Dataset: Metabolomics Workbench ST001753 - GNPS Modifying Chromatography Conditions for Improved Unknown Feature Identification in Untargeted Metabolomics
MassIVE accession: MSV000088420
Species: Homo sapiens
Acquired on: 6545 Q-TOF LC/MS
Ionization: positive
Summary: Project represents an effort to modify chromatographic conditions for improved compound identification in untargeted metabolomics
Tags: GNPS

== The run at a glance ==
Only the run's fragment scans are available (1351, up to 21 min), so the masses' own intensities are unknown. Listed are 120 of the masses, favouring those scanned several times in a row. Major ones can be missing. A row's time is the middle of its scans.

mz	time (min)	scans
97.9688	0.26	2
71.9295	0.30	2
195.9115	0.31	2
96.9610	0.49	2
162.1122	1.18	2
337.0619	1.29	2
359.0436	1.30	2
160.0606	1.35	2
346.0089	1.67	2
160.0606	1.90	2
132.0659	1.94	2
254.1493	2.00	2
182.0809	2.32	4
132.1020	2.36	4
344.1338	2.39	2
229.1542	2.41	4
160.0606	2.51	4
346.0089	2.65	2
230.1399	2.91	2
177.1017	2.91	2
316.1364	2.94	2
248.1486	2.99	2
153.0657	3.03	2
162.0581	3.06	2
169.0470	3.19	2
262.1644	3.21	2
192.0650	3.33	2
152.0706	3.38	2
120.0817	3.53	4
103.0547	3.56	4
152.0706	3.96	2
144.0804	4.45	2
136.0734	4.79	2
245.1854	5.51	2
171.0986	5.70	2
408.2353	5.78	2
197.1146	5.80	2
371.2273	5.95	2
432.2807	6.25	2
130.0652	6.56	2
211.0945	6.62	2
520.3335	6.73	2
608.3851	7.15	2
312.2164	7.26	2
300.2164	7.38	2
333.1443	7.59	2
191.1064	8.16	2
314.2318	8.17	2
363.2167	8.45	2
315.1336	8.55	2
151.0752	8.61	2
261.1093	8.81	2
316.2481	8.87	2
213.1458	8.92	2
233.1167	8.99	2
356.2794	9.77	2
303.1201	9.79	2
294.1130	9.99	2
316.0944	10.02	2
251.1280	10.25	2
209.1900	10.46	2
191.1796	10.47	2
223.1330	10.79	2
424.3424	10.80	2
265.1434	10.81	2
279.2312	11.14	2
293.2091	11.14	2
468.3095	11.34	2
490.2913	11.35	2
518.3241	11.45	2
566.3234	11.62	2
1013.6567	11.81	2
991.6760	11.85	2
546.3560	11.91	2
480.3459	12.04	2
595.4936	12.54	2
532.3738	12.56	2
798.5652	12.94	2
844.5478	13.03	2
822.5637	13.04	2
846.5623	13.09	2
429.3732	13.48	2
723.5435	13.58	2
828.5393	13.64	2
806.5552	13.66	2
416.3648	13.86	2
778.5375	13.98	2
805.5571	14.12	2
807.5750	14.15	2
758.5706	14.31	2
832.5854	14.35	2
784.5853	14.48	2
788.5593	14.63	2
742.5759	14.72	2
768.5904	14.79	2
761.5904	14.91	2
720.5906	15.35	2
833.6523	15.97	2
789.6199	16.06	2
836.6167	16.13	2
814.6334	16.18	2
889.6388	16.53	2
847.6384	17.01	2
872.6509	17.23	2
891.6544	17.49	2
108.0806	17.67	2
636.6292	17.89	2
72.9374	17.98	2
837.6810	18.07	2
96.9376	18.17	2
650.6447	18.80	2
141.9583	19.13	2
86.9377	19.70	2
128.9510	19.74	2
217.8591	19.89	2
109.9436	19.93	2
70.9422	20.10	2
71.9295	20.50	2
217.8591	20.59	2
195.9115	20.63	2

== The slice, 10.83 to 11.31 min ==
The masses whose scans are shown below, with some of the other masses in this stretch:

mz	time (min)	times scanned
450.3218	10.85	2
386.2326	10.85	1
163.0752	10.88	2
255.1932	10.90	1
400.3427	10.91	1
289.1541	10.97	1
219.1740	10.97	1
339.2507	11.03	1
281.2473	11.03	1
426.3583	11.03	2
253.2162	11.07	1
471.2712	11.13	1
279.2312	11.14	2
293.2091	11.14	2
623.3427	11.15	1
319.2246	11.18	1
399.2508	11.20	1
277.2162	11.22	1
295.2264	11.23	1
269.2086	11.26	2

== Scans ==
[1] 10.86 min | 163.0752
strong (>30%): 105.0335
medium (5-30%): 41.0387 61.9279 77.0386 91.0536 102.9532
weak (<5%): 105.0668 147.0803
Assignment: Composition C10H11O2+; not identified further.
Assigned peaks: 41.0387 C3H5+ (C7H6O2 lost) | 77.0386 C6H5+ (C4H6O2 lost) | 91.0536 C7H7+ (C3H4O2 lost) | 105.0335 C7H5O+ (C3H6O lost)
Candidates, with the chance of each: Allyl benzoate, C=CCOC(=O)c1ccccc1 as [M+H]+ 21% | Benzoylacetone, CC(=O)CC(=O)c1ccccc1 as [M+H]+ 7% | cyclopropyl benzoate, O=C(OC1CC1)c1ccccc1 as [M+H]+ 4% | 3-hydroxypropyl benzoate, O=C(OCCCO)c1ccccc1 as [M+H-H2O]+ 3% | 2-hydroxypropyl benzoate, CC(O)COC(=O)c1ccccc1 as [M+H-H2O]+ 3% | something else 62%

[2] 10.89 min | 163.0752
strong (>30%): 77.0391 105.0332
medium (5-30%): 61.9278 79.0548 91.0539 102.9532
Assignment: Composition C10H11O2+; not identified further.
Assigned peaks: 77.0391 C6H5+ (C4H6O2 lost) | 79.0548 C6H7+ (C4H4O2 lost) | 91.0539 C7H7+ (C3H4O2 lost) | 105.0332 C7H5O+ (C3H6O lost)
Candidates, with the chance of each: Allyl benzoate, C=CCOC(=O)c1ccccc1 as [M+H]+ 21% | Benzoylacetone, CC(=O)CC(=O)c1ccccc1 as [M+H]+ 7% | cyclopropyl benzoate, O=C(OC1CC1)c1ccccc1 as [M+H]+ 4% | 3-hydroxypropyl benzoate, O=C(OCCCO)c1ccccc1 as [M+H-H2O]+ 3% | 2-hydroxypropyl benzoate, CC(O)COC(=O)c1ccccc1 as [M+H-H2O]+ 3% | something else 62%

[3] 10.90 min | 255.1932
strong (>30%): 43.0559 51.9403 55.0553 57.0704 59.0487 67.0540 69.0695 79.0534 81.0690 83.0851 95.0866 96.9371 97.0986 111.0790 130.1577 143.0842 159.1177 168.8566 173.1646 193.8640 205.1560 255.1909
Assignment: Fragments with one fitting formula: 83.0851 C6H11+, 81.0690 C6H9+, 79.0534 C6H7+, 69.0695 C5H9+, 59.0487 C3H7O+, 57.0704 C4H9+.

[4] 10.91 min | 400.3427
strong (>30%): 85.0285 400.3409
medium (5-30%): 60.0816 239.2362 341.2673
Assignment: Composition C23H46NO4+; not identified further. Class: Fatty Acyls.
Assigned peaks: 60.0816 C3H10N+ | 85.0285 C4H5O2+ | 239.2362 C16H31O+ (C7H15NO3 lost) | 341.2673 C20H37O4+ (C3H9N lost) | 400.3409 C23H46NO4+ precursor

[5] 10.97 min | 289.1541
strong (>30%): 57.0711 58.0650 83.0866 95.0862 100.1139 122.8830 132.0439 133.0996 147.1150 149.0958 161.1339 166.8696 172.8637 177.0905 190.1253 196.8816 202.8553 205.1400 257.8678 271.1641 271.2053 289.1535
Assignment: Fragments with one fitting formula: 149.0958 C10H13O+, 58.0650 C3H8N+.

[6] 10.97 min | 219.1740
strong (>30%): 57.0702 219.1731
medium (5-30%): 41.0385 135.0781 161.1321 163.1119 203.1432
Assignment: Composition C15H23O+; not identified further.
Assigned peaks: 41.0385 C3H5+ (C12H18O lost) | 57.0702 C4H9+ (C11H14O lost) | 161.1321 C12H17+ (C3H6O lost) | 163.1119 C11H15O+ (C4H8 lost) | 203.1432 C14H19O+ (CH4 lost) | 219.1731 C15H23O+ precursor
Candidates for C15H22O [M+H]+, with the chance of each: C=C1C=C(C(C)(C)C)C(=O)C(C(C)(C)C)=C1 17% | 3,5-Di-tert-butylbenzaldehyde, CC(C)(C)c1cc(C=O)cc(C(C)(C)C)c1 5% | something else 78%

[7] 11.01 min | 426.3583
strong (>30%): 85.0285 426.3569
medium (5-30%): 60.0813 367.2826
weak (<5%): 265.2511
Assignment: Composition C25H48NO4+; not identified further. Class: Fatty Acyls.
Assigned peaks: 60.0813 C3H10N+ | 85.0285 C4H5O2+ | 265.2511 C18H33O+ (C7H15NO3 lost) | 367.2826 C22H39O4+ (C3H9N lost) | 426.3569 C25H48NO4+ precursor

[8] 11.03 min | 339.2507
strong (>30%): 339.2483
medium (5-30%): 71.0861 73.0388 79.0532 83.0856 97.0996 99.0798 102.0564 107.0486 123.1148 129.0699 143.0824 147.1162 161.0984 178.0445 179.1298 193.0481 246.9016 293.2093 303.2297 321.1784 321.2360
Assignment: Mass differences fit 2 H2O to 303.2297, C2H6O to 293.2093. Fragments with one fitting formula: 147.1162 C11H15+, 129.0699 C10H9+, 83.0856 C6H11+, 73.0388 C2H5N2O+, 71.0861 C5H11+.

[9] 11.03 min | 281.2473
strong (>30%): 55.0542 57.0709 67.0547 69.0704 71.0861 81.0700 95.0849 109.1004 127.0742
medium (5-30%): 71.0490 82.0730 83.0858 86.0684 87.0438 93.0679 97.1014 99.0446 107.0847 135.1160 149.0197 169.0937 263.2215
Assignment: Composition C18H33O2+; not identified further.
Assigned peaks: 55.0542 C4H7+ | 67.0547 C5H7+ | 69.0704 C5H9+ | 71.0490 C4H7O+ | 71.0861 C5H11+ | 81.0700 C6H9+ | 83.0858 C6H11+ (C12H22O2 lost) | 87.0438 C4H7O2+ (C14H26 lost) | 95.0849 C7H11+ (C11H22O2 lost) | 97.1014 C7H13+ (C11H20O2 lost) | 99.0446 C5H7O2+ (C13H26 lost) | 107.0847 C8H11+ (C10H22O2 lost) | 109.1004 C8H13+ (C10H20O2 lost) | 127.0742 C7H11O2+ (C11H22 lost) | 135.1160 C10H15+ (C8H18O2 lost)

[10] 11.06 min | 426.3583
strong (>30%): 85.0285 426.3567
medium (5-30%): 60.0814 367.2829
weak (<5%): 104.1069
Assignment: [M+H]+ of CAR 18:1, C25H47NO4 (rule-based lipid annotation).
Assigned peaks: 60.0814 C3H10N+ | 85.0285 C4H5O2+ | 104.1069 C5H14NO+ | 367.2829 C22H39O4+ (C3H9N lost) | 426.3567 C25H48NO4+ precursor

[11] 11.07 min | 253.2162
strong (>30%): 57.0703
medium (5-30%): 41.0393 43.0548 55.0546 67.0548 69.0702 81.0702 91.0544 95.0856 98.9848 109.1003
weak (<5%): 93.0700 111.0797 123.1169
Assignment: Composition C16H29O2+; not identified further.
Assigned peaks: 41.0393 C3H5+ | 43.0548 C3H7+ | 55.0546 C4H7+ (C12H22O2 lost) | 57.0703 C4H9+ (C12H20O2 lost) | 67.0548 C5H7+ (C11H22O2 lost) | 69.0702 C5H9+ (C11H20O2 lost) | 81.0702 C6H9+ (C10H20O2 lost) | 91.0544 C7H7+ | 93.0700 C7H9+ (C9H20O2 lost) | 95.0856 C7H11+ (C9H18O2 lost) | 109.1003 C8H13+ (C8H16O2 lost) | 111.0797 C7H11O+ (C9H18O lost) | 123.1169 C9H15+ (C7H14O2 lost)
Candidates for C16H30O3 [M+H-H2O]+, with the chance of each: 9-Oxohexadecanoic acid, CCCCCCCC(=O)CCCCCCCC(=O)O 11% | something else 89%

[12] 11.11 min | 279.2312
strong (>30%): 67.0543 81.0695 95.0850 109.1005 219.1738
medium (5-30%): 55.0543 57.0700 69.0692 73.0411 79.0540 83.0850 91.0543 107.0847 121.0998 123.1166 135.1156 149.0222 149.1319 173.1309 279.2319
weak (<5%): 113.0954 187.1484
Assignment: Composition C18H31O2+; not identified further.
Assigned peaks: 55.0543 C4H7+ | 57.0700 C4H9+ | 67.0543 C5H7+ | 69.0692 C5H9+ | 79.0540 C6H7+ | 81.0695 C6H9+ (C12H22O2 lost) | 83.0850 C6H11+ (C12H20O2 lost) | 91.0543 C7H7+ (C11H24O2 lost) | 95.0850 C7H11+ (C11H20O2 lost) | 107.0847 C8H11+ (C10H20O2 lost) | 109.1005 C8H13+ (C10H18O2 lost) | 113.0954 C7H13O+ (C11H18O lost) | 123.1166 C9H15+ (C9H16O2 lost) | 149.1319 C11H17+ (C7H14O2 lost) | 219.1738 C15H23O+ (C3H8O lost) | 279.2319 C18H31O2+ precursor

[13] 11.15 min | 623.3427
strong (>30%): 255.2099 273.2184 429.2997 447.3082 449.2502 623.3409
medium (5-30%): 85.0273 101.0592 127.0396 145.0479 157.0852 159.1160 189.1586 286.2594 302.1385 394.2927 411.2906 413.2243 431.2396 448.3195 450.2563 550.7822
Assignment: Mass differences fit C6H8O6 to 447.3082. Fragments with one fitting formula: 159.1160 C12H15+.

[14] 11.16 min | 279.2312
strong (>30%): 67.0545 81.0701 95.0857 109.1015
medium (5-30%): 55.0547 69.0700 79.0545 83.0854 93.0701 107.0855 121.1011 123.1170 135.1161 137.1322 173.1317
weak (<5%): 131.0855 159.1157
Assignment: Composition C18H31O2+; not identified further.
Assigned peaks: 55.0547 C4H7+ | 67.0545 C5H7+ | 69.0700 C5H9+ | 79.0545 C6H7+ | 81.0701 C6H9+ (C12H22O2 lost) | 83.0854 C6H11+ (C12H20O2 lost) | 93.0701 C7H9+ (C11H22O2 lost) | 95.0857 C7H11+ (C11H20O2 lost) | 107.0855 C8H11+ (C10H20O2 lost) | 109.1015 C8H13+ (C10H18O2 lost) | 121.1011 C9H13+ (C9H18O2 lost) | 123.1170 C9H15+ (C9H16O2 lost) | 131.0855 C10H11+ | 135.1161 C10H15+ (C8H16O2 lost) | 137.1322 C10H17+ (C8H14O2 lost)

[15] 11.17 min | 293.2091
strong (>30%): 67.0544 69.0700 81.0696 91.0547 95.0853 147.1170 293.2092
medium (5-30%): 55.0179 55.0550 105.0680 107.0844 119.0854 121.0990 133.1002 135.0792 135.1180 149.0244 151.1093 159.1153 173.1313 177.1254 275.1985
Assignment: Candidate ion formulas, none certain: C16H30NaO3+ 0.13. Mass differences fit H2O to 275.1985. Fragments with one fitting formula: 173.1313 C13H17+, 133.1002 C10H13+, 119.0854 C9H11+, 95.0853 C7H11+, 91.0547 C7H7+, 81.0696 C6H9+, 69.0700 C5H9+, 67.0544 C5H7+, 55.0179 C3H3O+. Often a marker: 91.0547 (benzyl or tropylium); isomers are possible.

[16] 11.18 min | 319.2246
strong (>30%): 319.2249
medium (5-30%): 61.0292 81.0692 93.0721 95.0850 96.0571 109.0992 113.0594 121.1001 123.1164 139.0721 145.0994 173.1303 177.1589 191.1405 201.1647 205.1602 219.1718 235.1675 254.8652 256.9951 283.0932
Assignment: Best ion formula, uncertain: C18H32NaO3+.
Assigned peaks: 61.0292 C2H5O2+ | 81.0692 C6H9+ | 95.0850 C7H11+ | 113.0594 C6H9O2+ | 121.1001 C9H13+ (C9H19NaO3 lost) | 123.1164 C9H15+ (C9H17NaO3 lost) | 139.0721 C6H12NaO2+ (C12H20O lost) | 191.1405 C11H20NaO+ (C7H12O2 lost) | 219.1718 C13H24NaO+ (C5H8O2 lost) | 235.1675 C13H24NaO2+ (C5H8O lost) | 319.2249 C18H32NaO3+ precursor

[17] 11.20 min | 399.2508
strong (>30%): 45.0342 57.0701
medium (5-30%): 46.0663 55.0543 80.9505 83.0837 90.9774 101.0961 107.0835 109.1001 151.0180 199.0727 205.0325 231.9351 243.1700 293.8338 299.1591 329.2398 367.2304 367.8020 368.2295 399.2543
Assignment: [M+H]+ of C18H39O7P; best candidate, uncertain: Tri(butoxyethyl)phosphate, CCCCOCCOP(=O)(OCCOCCCC)OCCOCCCC.
Assigned peaks: 45.0342 C2H5O+ | 55.0543 C4H7+ | 57.0701 C4H9+ | 101.0961 C6H13O+ | 109.1001 C8H13+ | 199.0727 C6H16O5P+ | 399.2543 C18H40O7P+ precursor
Candidates for C18H39O7P [M+H]+, with the chance of each: Tri(butoxyethyl)phosphate, CCCCOCCOP(=O)(OCCOCCCC)OCCOCCCC 58% | tris[2-(2-methylpropoxy)ethyl] phosphate, CC(C)COCCOP(=O)(OCCOCC(C)C)OCCOCC(C)C 7% | something else 35%

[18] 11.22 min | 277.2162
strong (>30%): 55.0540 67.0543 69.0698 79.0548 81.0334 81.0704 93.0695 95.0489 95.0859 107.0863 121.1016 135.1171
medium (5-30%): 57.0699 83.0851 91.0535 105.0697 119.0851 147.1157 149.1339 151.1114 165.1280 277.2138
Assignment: Composition C18H29O2+; not identified further.
Assigned peaks: 55.0540 C4H7+ | 57.0699 C4H9+ | 67.0543 C5H7+ | 69.0698 C5H9+ | 79.0548 C6H7+ (C12H22O2 lost) | 81.0334 C5H5O+ (C13H24O lost) | 81.0704 C6H9+ (C12H20O2 lost) | 83.0851 C6H11+ (C12H18O2 lost) | 91.0535 C7H7+ (C11H22O2 lost) | 93.0695 C7H9+ (C11H20O2 lost) | 95.0489 C6H7O+ (C12H22O lost) | 95.0859 C7H11+ (C11H18O2 lost) | 105.0697 C8H9+ (C10H20O2 lost) | 107.0863 C8H11+ (C10H18O2 lost) | 119.0851 C9H11+ (C9H18O2 lost) | 121.1016 C9H13+ (C9H16O2 lost) | 135.1171 C10H15+ (C8H14O2 lost) | 147.1157 C11H15+ (C7H14O2 lost) | 151.1114 C10H15O+ (C8H14O lost) | 165.1280 C11H17O+ (C7H12O lost) | 277.2138 C18H29O2+ precursor

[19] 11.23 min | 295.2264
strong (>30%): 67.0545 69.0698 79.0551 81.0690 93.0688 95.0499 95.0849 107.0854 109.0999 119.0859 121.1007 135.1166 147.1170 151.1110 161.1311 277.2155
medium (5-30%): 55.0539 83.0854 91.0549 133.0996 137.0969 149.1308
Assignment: Composition C18H31O3+; not identified further.
Assigned peaks: 55.0539 C4H7+ | 67.0545 C5H7+ | 69.0698 C5H9+ | 81.0690 C6H9+ | 83.0854 C6H11+ | 91.0549 C7H7+ | 93.0688 C7H9+ | 95.0499 C6H7O+ | 95.0849 C7H11+ | 107.0854 C8H11+ (C10H20O3 lost) | 119.0859 C9H11+ (C9H20O3 lost) | 121.1007 C9H13+ (C9H18O3 lost) | 135.1166 C10H15+ (C8H16O3 lost) | 147.1170 C11H15+ (C7H16O3 lost) | 151.1110 C10H15O+ (C8H16O2 lost) | 277.2155 C18H29O2+ (H2O lost)

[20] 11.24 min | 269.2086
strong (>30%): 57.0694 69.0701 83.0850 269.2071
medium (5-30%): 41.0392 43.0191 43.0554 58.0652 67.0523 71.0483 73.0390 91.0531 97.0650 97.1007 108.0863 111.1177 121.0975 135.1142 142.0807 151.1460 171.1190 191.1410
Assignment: Fragments with one fitting formula: 97.1007 C7H13+, 83.0850 C6H11+, 69.0701 C5H9+, 58.0652 C3H8N+, 57.0694 C4H9+, 41.0392 C3H5+.

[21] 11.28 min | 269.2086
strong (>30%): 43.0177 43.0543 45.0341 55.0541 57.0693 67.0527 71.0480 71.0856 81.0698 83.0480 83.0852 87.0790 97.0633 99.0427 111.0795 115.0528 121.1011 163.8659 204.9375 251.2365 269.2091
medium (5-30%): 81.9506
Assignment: Fragments with one fitting formula: 71.0856 C5H11+, 57.0693 C4H9+, 55.0541 C4H7+, 45.0341 C2H5O+, 43.0543 C3H7+, 43.0177 C2H3O+.

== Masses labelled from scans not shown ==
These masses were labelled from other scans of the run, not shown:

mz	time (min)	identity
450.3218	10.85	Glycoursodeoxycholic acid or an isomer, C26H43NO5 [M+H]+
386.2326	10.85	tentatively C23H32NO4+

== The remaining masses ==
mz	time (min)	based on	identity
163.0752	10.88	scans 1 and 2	C10H11O2+
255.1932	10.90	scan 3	unknown
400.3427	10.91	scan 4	C23H46NO4+
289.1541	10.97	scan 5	unknown
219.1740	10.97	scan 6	C15H23O+
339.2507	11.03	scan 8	unknown
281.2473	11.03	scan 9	C18H33O2+
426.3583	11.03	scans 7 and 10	CAR 18:1, C25H47NO4 [M+H]+
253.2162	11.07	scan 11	C16H29O2+
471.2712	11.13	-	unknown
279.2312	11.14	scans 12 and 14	C18H31O2+
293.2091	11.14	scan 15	unknown
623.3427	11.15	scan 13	unknown
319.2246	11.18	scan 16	tentatively C18H32NaO3+
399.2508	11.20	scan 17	tentatively Tri(butoxyethyl)phosphate, C18H39O7P [M+H]+, usually a lab contaminant
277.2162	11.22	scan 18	C18H29O2+
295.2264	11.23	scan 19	C18H31O3+
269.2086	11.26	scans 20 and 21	unknown